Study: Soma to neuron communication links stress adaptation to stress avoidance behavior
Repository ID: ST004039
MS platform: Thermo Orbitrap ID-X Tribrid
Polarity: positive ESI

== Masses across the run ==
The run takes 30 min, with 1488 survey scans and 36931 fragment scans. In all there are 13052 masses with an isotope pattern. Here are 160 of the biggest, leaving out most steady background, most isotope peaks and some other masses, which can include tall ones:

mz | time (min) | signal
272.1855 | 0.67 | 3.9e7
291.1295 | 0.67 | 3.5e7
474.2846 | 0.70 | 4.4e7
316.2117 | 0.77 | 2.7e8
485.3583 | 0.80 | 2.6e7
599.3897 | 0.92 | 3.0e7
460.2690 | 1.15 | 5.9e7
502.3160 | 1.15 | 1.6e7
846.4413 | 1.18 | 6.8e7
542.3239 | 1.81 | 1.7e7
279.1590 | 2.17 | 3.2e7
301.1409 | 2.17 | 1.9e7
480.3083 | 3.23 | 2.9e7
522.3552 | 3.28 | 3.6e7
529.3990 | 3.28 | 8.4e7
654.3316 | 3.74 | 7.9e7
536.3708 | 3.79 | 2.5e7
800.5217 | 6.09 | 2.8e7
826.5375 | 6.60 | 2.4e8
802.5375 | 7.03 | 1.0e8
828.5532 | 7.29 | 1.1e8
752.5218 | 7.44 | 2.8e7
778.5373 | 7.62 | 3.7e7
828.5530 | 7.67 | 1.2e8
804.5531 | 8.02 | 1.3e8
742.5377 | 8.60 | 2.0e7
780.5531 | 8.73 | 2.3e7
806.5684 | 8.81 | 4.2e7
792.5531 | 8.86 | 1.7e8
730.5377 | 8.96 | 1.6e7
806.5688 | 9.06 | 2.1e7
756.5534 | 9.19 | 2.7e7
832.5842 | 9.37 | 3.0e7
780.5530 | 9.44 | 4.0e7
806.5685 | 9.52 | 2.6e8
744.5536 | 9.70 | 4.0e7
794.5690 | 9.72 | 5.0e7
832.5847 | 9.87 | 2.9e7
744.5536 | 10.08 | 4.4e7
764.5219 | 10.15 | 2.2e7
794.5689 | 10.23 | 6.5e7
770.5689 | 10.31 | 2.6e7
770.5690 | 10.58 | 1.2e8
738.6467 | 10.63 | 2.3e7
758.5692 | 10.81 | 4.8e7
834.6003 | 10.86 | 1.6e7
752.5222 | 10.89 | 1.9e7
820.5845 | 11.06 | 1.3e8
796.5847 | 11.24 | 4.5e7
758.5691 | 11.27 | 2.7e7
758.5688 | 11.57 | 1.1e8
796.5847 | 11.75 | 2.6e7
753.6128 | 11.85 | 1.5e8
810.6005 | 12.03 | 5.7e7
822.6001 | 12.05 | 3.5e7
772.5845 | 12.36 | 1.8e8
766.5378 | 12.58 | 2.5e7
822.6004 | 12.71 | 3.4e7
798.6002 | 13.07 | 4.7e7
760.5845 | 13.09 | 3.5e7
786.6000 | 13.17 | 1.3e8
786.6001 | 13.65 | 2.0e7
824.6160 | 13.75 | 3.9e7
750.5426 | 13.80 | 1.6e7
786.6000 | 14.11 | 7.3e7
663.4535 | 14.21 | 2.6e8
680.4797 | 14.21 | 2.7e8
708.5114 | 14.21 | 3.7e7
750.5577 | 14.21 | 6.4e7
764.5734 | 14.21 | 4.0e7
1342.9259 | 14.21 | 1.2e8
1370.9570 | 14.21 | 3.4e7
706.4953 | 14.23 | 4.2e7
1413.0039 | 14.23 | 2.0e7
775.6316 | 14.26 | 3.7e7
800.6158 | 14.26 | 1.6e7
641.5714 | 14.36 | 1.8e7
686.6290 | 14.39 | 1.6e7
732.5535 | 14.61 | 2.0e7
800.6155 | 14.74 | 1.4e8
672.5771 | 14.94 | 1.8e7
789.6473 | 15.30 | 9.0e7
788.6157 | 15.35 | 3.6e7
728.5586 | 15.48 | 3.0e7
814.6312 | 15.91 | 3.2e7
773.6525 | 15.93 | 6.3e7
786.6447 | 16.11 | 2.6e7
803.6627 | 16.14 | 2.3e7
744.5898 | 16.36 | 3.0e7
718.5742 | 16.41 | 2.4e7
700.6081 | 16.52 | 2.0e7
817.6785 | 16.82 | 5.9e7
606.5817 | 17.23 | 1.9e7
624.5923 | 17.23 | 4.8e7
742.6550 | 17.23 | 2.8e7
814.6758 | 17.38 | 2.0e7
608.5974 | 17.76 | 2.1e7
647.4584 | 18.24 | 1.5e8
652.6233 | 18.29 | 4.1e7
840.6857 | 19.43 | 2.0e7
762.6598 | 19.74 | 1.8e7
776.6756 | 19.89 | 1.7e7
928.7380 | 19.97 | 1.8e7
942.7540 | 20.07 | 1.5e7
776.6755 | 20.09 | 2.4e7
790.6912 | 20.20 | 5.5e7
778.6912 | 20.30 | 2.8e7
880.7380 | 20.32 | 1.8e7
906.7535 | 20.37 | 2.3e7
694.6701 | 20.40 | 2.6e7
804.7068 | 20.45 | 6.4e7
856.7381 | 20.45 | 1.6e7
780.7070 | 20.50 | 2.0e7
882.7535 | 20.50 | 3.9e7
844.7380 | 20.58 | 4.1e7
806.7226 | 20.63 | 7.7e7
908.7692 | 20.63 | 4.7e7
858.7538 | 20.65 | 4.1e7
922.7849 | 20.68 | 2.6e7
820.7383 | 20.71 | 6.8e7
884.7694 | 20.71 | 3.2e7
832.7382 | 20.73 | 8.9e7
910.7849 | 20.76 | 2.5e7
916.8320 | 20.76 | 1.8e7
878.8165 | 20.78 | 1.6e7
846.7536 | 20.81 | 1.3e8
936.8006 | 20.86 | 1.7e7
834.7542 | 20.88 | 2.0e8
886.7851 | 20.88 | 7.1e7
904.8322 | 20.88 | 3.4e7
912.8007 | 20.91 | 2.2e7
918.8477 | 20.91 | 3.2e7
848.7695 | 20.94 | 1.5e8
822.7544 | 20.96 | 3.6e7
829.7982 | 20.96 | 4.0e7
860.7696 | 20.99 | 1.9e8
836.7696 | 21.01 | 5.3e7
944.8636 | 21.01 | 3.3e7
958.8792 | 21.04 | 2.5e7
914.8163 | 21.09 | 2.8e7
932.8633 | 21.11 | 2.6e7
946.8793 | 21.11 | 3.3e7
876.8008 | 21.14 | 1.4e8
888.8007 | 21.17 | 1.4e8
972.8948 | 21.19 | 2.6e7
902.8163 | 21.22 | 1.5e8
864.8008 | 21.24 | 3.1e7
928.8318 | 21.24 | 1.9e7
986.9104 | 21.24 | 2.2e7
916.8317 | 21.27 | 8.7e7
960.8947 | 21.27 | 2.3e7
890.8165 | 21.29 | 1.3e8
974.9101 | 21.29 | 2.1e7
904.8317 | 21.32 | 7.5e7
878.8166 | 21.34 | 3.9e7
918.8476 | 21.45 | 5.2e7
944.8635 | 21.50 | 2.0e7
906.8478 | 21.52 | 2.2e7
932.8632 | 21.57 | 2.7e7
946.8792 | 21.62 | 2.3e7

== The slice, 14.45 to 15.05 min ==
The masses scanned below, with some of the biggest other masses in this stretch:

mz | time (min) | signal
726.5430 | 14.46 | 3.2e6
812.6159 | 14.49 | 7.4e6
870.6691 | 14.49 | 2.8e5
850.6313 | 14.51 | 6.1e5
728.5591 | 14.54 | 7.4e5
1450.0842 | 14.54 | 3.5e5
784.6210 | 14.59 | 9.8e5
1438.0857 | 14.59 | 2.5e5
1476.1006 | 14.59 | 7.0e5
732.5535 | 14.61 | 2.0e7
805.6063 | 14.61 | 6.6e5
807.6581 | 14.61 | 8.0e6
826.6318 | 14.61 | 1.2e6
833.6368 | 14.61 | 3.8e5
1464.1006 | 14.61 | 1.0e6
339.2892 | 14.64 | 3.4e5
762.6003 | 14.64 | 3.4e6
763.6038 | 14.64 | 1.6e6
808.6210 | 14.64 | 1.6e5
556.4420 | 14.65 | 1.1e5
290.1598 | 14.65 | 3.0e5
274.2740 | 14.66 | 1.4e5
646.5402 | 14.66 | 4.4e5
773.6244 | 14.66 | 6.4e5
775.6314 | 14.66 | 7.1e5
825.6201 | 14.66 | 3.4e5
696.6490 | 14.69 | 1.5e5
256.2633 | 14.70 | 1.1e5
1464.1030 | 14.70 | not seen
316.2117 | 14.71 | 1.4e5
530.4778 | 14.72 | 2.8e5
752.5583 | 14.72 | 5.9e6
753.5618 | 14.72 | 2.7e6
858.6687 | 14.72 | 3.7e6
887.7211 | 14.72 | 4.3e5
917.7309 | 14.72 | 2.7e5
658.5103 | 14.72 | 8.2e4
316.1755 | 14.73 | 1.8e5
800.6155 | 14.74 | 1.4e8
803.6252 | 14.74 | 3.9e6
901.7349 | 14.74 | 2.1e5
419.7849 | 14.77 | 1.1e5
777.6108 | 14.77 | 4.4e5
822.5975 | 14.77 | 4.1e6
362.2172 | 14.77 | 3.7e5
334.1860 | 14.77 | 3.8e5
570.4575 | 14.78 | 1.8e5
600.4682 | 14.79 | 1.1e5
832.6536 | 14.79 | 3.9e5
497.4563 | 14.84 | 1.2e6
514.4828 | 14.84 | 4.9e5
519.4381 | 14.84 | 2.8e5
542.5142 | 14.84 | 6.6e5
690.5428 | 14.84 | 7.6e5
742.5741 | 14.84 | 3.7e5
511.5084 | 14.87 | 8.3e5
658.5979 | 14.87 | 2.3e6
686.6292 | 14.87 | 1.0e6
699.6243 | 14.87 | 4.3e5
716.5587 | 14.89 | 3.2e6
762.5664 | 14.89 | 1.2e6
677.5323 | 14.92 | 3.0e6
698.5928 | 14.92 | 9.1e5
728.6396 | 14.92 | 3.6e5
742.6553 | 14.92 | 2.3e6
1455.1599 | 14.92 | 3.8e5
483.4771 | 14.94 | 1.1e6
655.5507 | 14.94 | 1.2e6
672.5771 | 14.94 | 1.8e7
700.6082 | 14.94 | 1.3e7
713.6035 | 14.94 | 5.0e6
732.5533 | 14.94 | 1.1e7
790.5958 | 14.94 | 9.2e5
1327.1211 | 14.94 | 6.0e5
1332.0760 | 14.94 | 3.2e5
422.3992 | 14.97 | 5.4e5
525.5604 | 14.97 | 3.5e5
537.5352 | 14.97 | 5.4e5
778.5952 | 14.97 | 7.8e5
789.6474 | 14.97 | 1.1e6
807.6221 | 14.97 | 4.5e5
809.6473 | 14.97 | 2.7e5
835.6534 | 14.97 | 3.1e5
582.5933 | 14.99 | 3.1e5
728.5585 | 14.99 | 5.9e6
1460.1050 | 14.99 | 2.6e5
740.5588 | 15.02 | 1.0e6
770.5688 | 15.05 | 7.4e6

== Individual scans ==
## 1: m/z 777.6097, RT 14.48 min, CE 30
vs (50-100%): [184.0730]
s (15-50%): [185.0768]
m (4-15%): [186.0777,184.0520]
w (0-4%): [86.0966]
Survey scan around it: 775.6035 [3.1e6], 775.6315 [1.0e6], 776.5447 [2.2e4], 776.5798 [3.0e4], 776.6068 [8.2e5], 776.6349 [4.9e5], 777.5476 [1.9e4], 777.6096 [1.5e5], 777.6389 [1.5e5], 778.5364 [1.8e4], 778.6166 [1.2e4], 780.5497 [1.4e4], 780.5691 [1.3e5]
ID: Best ion formula, uncertain: C42H86N2O8P+. This ion alone may not settle the call. The spectrum may be mixed.
Peak assignments: m/z 184.0730 C5H15NO4P+

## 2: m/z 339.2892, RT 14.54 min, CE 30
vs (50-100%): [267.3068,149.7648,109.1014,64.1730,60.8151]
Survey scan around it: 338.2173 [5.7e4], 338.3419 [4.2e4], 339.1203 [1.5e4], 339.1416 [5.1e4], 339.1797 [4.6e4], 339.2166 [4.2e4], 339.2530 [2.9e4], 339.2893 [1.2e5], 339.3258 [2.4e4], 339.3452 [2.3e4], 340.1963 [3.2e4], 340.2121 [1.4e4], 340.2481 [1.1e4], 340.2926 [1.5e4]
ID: Composition C21H39O3+; not identified further. A better scan would help confirm this. Much of the strong signal is not assigned to this ion. The spectrum may be mixed.

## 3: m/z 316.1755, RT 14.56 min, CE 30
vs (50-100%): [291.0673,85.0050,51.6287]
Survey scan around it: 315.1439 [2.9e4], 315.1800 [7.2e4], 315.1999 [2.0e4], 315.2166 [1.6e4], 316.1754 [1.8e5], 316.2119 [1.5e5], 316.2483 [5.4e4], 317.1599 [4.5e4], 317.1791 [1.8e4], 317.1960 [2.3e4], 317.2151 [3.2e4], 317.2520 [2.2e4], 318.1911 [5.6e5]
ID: Best ion formula, uncertain: C15H26NO6+. A better scan would help confirm this. Much of the strong signal is not assigned to this ion. The spectrum may be mixed.

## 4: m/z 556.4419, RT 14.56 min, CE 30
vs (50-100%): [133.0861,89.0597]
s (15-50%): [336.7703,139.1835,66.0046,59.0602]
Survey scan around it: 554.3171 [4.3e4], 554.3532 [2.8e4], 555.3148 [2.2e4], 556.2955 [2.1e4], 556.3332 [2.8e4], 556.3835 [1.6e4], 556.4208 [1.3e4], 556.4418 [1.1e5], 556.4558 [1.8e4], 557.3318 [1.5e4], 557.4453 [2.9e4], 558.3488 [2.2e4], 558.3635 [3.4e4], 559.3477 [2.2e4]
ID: Tentatively Octaethylene glycol monododecyl ether, CCCCCCCCCCCCOCCOCCOCCOCCOCCOCCOCCOCCO or a related isomer (C28H58O9, [M+NH4]+).
Peak assignments: m/z 89.0597 C4H9O2+; m/z 133.0861 C6H13O3+
Possible structures for C28H58O9 [M+NH4]+ (probability): 41% Octaethylene glycol monododecyl ether, CCCCCCCCCCCCOCCOCCOCCOCCOCCOCCOCCOCCO; 59% other

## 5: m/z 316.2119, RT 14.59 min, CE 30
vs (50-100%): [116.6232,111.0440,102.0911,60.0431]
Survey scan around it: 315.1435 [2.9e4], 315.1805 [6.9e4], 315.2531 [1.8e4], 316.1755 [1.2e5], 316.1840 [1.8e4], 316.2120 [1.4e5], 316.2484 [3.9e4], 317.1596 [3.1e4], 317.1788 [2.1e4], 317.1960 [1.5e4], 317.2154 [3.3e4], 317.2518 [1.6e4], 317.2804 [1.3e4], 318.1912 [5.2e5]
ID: Best ion formula, uncertain: C16H30NO5+. A better scan would help confirm this. The spectrum may be mixed.
Peak assignments: m/z 102.0911 C5H12NO+; m/z 111.0440 C6H7O2+

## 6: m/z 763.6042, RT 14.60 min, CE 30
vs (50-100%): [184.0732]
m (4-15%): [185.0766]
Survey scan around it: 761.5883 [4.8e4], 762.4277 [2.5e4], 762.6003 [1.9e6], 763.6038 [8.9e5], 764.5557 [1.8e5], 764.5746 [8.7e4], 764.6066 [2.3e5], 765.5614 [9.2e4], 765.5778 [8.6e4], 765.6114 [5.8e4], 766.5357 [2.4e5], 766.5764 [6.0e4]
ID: Probably PC 34:0, C42H84NO8P, as [M+H]+. What was isolated is the M+1 isotope of that ion.

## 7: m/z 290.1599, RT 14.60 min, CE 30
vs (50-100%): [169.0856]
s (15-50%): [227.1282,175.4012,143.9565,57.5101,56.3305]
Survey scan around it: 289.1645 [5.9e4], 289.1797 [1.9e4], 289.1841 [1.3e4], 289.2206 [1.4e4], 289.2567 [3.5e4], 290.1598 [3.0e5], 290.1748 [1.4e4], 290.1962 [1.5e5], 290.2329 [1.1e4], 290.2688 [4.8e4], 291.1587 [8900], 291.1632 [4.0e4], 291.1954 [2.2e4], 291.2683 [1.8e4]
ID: Composition C13H24NO6+; not identified further. A better scan would help confirm this.
Peak assignments: m/z 169.0856 C9H13O3+; m/z 227.1282 C12H19O4+

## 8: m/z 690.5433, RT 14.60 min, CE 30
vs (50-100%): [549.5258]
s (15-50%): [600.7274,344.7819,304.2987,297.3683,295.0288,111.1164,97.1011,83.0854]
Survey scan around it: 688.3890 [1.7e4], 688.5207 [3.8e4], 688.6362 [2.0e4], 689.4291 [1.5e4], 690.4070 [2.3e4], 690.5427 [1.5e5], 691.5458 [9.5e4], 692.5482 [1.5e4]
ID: Composition C38H77NO7P+; not identified further.

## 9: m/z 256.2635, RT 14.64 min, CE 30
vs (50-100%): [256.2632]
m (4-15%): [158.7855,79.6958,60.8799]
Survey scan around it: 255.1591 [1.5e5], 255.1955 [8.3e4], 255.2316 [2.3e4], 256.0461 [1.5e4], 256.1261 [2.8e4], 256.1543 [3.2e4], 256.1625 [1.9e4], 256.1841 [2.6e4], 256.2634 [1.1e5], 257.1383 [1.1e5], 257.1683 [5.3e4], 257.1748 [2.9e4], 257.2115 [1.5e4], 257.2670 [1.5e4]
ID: Best ion formula, uncertain: C16H34NO+. This ion alone may not settle the call. The spectrum may be mixed.

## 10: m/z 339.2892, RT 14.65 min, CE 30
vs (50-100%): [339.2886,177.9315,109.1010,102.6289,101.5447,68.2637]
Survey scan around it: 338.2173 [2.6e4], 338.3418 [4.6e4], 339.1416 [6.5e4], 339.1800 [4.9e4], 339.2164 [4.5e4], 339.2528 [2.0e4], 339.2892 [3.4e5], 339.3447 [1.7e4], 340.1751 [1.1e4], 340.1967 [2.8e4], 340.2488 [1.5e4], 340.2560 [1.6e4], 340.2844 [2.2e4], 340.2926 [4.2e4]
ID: Composition C21H39O3+; not identified further. A better scan would help confirm this. Much of the strong signal is not assigned to this ion.

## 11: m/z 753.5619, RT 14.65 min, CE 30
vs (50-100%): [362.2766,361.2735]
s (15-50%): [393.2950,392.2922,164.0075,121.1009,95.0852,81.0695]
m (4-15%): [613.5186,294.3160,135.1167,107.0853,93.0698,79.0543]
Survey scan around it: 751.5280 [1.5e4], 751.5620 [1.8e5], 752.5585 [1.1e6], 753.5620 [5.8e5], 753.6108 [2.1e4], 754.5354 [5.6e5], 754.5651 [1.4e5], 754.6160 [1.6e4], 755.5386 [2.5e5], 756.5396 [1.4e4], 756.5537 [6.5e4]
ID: Composition C43H79NO7P+; not identified further. What was isolated is the M+1 isotope of that ion.

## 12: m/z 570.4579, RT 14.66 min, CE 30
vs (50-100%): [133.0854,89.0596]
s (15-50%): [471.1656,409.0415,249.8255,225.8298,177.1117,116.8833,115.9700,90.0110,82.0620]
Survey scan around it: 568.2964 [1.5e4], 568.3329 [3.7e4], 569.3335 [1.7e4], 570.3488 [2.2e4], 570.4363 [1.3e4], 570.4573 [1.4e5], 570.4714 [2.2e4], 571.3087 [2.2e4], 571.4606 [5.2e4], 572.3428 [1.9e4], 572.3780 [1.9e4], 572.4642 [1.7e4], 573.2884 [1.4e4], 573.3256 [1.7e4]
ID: Ion C29H64NO9+, likely [M+NH4]+ of C29H60O9; structure open. A better scan would help confirm this.
Peak assignments: m/z 89.0596 C4H9O2+; m/z 133.0854 C6H13O3+; m/z 177.1117 C8H17O4+

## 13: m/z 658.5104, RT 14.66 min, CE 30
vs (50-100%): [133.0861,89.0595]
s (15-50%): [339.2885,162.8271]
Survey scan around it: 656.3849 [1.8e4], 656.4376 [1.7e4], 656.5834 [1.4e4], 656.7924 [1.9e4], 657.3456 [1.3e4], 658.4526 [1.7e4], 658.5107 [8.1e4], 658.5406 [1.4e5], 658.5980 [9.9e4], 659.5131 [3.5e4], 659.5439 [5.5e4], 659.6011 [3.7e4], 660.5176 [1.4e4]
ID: Ion C33H72NO11+, likely [M+NH4]+ of C33H68O11; structure open. A better scan would help confirm this. The spectrum may be mixed.
Peak assignments: m/z 89.0595 C4H9O2+; m/z 133.0861 C6H13O3+; m/z 339.2885 C21H39O3+

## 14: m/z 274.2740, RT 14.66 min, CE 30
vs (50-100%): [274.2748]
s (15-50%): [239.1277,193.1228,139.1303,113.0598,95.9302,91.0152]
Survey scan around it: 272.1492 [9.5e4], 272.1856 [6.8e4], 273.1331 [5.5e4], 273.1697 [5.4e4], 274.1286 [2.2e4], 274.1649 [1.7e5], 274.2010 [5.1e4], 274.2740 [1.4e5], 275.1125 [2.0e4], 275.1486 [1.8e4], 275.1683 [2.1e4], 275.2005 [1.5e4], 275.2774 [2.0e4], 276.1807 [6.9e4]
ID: Best ion formula, uncertain: C16H36NO2+. The spectrum may be mixed.

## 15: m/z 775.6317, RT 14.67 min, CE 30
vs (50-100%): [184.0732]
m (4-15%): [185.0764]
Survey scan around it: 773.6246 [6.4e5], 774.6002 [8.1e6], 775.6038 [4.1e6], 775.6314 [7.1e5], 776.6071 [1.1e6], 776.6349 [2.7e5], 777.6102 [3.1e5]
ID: Probably SM 38:1;O3, C43H88N2O7P, as [M]+. The spectrum may be mixed.
Peak assignments: m/z 184.0732 C5H15NO4P+

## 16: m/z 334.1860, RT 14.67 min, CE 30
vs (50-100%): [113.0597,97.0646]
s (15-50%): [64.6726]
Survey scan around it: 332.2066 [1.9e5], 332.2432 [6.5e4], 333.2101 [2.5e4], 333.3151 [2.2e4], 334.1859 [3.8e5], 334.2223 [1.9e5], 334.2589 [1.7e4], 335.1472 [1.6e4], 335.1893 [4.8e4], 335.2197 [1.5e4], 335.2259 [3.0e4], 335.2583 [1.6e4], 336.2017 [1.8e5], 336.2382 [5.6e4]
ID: Ion C15H28NO7+, likely [M+NH4]+ of C15H24O7; structure open. A better scan would help confirm this.
Peak assignments: m/z 97.0646 C6H9O+; m/z 113.0597 C6H9O2+

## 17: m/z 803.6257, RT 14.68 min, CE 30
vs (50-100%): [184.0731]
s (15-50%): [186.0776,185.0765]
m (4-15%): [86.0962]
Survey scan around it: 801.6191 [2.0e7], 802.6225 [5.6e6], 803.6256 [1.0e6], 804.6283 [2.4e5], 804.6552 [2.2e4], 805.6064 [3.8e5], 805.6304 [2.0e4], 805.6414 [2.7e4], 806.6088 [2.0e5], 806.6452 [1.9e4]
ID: A weak lead: PC 36:2, C44H84NO8P, [M+NH4]+. This ion alone may not settle the call.
Peak assignments: m/z 86.0962 C5H12N+; m/z 184.0731 C5H15NO4P+

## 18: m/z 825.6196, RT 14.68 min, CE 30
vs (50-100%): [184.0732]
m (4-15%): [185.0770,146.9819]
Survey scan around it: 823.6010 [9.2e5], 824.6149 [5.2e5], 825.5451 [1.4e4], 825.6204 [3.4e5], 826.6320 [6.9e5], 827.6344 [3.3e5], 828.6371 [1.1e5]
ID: Best ion formula, uncertain: C47H87NO8P+.

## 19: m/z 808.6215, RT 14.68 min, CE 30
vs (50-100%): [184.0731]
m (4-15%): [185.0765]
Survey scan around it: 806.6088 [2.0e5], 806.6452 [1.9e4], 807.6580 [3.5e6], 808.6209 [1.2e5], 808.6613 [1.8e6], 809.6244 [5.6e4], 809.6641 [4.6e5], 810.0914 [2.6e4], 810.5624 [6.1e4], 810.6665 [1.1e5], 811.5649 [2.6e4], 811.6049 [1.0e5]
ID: Best ion formula, uncertain: C47H87NO7P+. The spectrum may be mixed.
Peak assignments: m/z 184.0731 C5H15NO4P+

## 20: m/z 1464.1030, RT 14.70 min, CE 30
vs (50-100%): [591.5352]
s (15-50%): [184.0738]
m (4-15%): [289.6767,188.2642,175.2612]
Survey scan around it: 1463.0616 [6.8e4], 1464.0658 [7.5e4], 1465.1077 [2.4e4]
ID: Best ion formula, uncertain: C80H157N2O16P2+. This ion alone may not settle the call. Much of the strong signal is not assigned to this ion.

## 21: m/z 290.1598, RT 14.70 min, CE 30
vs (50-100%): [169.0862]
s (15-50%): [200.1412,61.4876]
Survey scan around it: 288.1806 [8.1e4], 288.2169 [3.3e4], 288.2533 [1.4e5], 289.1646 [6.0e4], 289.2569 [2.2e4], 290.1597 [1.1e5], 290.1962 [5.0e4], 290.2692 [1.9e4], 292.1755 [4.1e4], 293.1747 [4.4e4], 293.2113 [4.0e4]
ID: Best ion formula, uncertain: C13H24NO6+. A better scan would help confirm this.
Peak assignments: m/z 169.0862 C9H13O3+
Possible structures for C13H23NO6 [M+H]+ (probability): 15% diethyl 2-[(2S)-4-methyl-1-nitropentan-2-yl]propanedioate, CCOC(=O)C(C(=O)OCC)C(CC(C)C)C[N+](=O)[O-]; 85% other

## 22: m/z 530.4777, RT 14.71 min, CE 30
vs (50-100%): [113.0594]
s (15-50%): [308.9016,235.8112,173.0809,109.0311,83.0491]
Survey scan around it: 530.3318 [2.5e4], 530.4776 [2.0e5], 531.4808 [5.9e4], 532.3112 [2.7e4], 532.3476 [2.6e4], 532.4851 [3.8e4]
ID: Ion C31H64NO5+, likely [M+NH4]+ of C31H60O5; structure open.
Peak assignments: m/z 83.0491 C5H7O+; m/z 113.0594 C6H9O2+; m/z 173.0809 C8H13O4+

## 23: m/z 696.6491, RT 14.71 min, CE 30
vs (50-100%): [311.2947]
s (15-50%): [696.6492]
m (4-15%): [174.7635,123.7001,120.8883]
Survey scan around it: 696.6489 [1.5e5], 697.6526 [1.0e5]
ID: Composition C43H86NO5+; not identified further. A better scan would help confirm this.
Peak assignments: m/z 311.2947 C20H39O2+; m/z 696.6492 precursor

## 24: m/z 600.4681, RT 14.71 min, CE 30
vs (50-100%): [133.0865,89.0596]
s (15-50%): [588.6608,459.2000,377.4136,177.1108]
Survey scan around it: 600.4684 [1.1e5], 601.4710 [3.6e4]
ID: Tentatively Polidocanol, CCCCCCCCCCCCOCCOCCOCCOCCOCCOCCOCCOCCOCCO or a related isomer (C30H62O10, [M+NH4]+). Likely class: Organooxygen compounds. A better scan would help confirm this.
Peak assignments: m/z 89.0596 C4H9O2+; m/z 133.0865 C6H13O3+; m/z 177.1108 C8H17O4+; m/z 377.4136 C27H53+

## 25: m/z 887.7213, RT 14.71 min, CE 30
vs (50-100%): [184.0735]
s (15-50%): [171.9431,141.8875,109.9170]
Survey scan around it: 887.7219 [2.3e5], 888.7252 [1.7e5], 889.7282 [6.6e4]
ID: Ion C50H100N2O8P+, likely [M+NH4]+ of C50H96NO8P; structure open.
Peak assignments: m/z 184.0735 C5H15NO4P+

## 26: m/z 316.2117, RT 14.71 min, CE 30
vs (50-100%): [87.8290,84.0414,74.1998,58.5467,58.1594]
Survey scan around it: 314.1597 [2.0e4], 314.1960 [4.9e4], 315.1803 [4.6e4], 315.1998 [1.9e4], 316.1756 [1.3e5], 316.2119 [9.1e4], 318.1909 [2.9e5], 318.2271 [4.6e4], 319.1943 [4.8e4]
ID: Best ion formula, uncertain: C16H30NO5+. A better scan would help confirm this. Much of the strong signal is not assigned to this ion. The spectrum may be mixed.

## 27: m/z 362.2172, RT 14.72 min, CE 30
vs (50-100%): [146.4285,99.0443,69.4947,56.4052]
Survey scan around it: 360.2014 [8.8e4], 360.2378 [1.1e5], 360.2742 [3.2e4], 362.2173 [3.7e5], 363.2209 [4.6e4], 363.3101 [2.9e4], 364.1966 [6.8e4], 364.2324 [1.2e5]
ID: Composition C17H32NO7+; not identified further. A better scan would help confirm this. Much of the strong signal is not assigned to this ion.

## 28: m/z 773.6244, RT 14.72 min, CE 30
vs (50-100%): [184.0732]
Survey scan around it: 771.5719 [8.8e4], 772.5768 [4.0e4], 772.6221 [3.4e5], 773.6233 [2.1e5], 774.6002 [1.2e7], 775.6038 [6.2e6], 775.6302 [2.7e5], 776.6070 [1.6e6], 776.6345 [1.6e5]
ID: Probably PC O-36:2, C44H86NO7P, as [M+H]+. What was isolated is the M+1 isotope of that ion.

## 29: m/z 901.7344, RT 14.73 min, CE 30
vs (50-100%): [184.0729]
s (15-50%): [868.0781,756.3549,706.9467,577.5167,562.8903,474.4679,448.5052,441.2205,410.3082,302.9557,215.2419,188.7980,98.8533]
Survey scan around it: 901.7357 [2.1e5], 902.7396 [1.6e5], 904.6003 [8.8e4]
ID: Best ion formula, uncertain: C51H102N2O8P+. A better scan would help confirm this. Much of the strong signal is not assigned to this ion.

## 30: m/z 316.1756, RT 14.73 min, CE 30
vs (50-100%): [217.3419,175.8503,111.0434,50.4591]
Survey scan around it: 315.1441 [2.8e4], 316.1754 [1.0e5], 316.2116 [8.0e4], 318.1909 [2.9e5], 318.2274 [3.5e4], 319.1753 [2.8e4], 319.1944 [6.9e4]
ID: Best ion formula, uncertain: C15H26NO6+. This ion alone may not settle the call. Much of the strong signal is not assigned to this ion.

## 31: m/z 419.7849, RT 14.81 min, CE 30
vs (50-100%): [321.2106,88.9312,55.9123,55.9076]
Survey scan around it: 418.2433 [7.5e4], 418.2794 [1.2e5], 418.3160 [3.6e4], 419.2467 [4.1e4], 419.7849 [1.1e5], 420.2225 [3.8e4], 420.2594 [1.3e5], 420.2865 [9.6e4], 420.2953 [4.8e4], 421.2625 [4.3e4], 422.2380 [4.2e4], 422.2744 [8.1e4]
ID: Likely inorganic or metal-containing ion. The spectrum may be mixed.

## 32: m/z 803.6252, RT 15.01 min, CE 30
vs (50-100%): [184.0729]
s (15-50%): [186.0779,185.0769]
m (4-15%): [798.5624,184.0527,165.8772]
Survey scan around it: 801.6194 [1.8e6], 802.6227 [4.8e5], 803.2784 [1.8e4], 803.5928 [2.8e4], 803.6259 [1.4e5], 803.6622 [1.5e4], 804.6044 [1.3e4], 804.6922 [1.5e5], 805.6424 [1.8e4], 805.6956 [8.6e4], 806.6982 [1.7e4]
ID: Best ion formula, uncertain: C44H88N2O8P+. This ion alone may not settle the call.
Peak assignments: m/z 184.0729 C5H15NO4P+

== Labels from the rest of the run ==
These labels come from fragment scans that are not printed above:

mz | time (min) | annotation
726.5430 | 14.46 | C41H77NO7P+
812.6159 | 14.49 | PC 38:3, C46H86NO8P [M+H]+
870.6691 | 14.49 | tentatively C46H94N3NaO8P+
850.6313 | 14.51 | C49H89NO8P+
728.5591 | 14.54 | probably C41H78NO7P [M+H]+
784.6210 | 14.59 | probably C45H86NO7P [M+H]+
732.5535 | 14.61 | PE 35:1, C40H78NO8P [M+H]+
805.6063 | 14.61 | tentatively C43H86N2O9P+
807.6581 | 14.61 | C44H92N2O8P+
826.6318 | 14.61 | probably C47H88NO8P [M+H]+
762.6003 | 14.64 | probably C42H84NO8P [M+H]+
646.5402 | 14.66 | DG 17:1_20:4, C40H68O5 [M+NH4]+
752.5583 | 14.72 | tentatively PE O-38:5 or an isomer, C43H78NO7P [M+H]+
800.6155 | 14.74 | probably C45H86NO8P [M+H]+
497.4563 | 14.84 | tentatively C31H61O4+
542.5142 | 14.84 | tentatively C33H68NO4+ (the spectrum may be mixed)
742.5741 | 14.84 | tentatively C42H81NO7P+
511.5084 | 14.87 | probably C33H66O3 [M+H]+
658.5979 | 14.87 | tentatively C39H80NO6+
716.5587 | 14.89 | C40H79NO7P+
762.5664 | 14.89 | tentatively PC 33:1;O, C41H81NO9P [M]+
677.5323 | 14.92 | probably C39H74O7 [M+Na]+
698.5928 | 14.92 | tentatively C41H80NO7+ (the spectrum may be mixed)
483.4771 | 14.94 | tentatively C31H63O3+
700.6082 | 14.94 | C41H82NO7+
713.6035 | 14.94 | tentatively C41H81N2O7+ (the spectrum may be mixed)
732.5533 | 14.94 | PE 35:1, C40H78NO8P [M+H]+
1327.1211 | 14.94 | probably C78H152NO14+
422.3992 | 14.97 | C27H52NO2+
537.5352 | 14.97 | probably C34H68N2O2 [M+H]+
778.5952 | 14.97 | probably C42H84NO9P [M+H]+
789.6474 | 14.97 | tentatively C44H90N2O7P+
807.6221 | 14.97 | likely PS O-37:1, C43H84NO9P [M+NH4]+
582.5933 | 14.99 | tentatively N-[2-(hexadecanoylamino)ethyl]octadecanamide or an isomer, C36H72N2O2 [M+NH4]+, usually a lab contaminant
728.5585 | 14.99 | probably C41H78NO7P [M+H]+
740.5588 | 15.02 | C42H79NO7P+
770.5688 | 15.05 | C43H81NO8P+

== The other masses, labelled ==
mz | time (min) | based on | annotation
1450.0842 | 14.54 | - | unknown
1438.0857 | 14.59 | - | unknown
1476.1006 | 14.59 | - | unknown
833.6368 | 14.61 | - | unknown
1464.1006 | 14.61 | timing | probably [2M+H]+ of the molecule that gives 732.5535 (PE 35:1)
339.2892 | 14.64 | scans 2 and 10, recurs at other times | probably C21H39O3+ (the spectrum may be mixed) (perhaps background, or a peak's tail)
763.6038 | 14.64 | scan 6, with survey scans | probably an isotope peak of 762.6003
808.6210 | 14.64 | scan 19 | tentatively C47H87NO7P+ (the spectrum may be mixed)
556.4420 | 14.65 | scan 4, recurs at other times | tentatively Octaethylene glycol monododecyl ether or an isomer, C28H58O9 [M+NH4]+, usually a lab contaminant (perhaps background, or a peak's tail)
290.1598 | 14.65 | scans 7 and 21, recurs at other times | probably C13H24NO6+ (perhaps background, or a peak's tail)
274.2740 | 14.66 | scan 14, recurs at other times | tentatively C16H36NO2+ (the spectrum may be mixed) (perhaps background, or a peak's tail)
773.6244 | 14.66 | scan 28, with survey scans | probably an isotope peak of 772.6212
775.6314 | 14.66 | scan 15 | likely SM 38:1;O3, C43H88N2O7P [M]+ (the spectrum may be mixed)
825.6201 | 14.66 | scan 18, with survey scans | probably an isotope peak of 824.6159
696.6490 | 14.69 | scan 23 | probably C43H86NO5+
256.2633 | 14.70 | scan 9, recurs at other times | tentatively C16H34NO+ (the spectrum may be mixed) (perhaps background, or a peak's tail)
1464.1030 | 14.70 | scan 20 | tentatively C80H157N2O16P2+ (the spectrum may be mixed) (not in the survey scan, so doubtful)
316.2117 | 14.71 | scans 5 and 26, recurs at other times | tentatively C16H30NO5+ (the spectrum may be mixed) (perhaps background, or a peak's tail)
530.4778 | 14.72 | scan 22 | probably C31H60O5 [M+NH4]+
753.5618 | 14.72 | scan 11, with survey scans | probably an isotope peak of 752.5583
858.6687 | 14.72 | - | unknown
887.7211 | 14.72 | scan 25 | probably C50H96NO8P [M+NH4]+
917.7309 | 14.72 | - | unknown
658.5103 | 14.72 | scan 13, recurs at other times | probably C33H68O11 [M+NH4]+ (the spectrum may be mixed) (perhaps background, or a peak's tail)
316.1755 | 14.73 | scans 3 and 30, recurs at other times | tentatively C15H26NO6+ (the spectrum may be mixed) (perhaps background, or a peak's tail)
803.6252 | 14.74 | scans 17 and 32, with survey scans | probably an isotope peak of 800.6155, and not the ion that its scan alone suggests
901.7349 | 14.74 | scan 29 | tentatively C51H102N2O8P+ (the spectrum may be mixed)
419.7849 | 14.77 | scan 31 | probably an inorganic or metal-containing ion
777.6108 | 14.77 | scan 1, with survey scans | probably an isotope peak of 774.6001, and not the ion that its scan alone suggests
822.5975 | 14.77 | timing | probably [M+Na]+ of the molecule that gives 800.6155 (C45H86NO8P)
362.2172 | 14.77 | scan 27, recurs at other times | probably C17H32NO7+ (the spectrum may be mixed) (perhaps background, or a peak's tail)
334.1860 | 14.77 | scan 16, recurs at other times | probably C15H24O7 [M+NH4]+ (perhaps background, or a peak's tail)
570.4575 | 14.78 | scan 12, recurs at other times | probably C29H60O9 [M+NH4]+ (perhaps background, or a peak's tail)
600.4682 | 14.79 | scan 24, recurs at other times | tentatively Polidocanol or an isomer, C30H62O10 [M+NH4]+, usually a lab contaminant (perhaps background, or a peak's tail)
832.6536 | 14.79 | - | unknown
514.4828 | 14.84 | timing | probably [M+NH4]+ of the molecule that gives 497.4563 (tentatively C31H60O4)
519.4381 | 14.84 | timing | probably [M+Na]+ of the molecule that gives 497.4563 (tentatively C31H60O4)
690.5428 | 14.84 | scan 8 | probably C38H77NO7P+
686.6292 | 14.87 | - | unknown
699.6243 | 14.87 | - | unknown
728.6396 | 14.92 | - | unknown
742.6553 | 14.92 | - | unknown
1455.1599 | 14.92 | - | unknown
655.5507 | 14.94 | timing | probably [M+H]+ of the molecule that gives 677.5323 (C39H74O7)
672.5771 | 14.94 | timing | probably [M+NH4]+ of the molecule that gives 677.5323 (C39H74O7)
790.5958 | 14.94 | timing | probably [M+H]+ of the molecule that gives 807.6221 (likely PS O-37:1)
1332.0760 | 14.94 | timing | probably [2M+Na]+ of the molecule that gives 677.5323 (C39H74O7)
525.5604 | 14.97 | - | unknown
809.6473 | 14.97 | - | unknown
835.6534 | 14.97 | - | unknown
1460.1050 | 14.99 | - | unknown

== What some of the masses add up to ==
- At 14.61 min, 2 masses probably come from one molecule, PE 35:1 (C40H78NO8P): 732.5535 [M+H]+ and 1464.1006 [2M+H]+.
- At 14.74 min, 2 masses probably come from one molecule, C45H86NO8P: 800.6155 [M+H]+ and 822.5975 [M+Na]+.
- At 14.84 min, 3 masses probably come from one molecule, C31H60O4: 497.4563 [M+H]+, 519.4381 [M+Na]+ and 514.4828 [M+NH4]+.
- At 14.92 min, 4 masses probably come from one molecule, C39H74O7: 677.5323 [M+Na]+, 655.5507 [M+H]+, 672.5771 [M+NH4]+ and 1332.0760 [2M+Na]+.
- At 14.97 min, 2 masses probably come from one molecule, likely PS O-37:1 (C43H84NO9P): 807.6221 [M+NH4]+ and 790.5958 [M+H]+.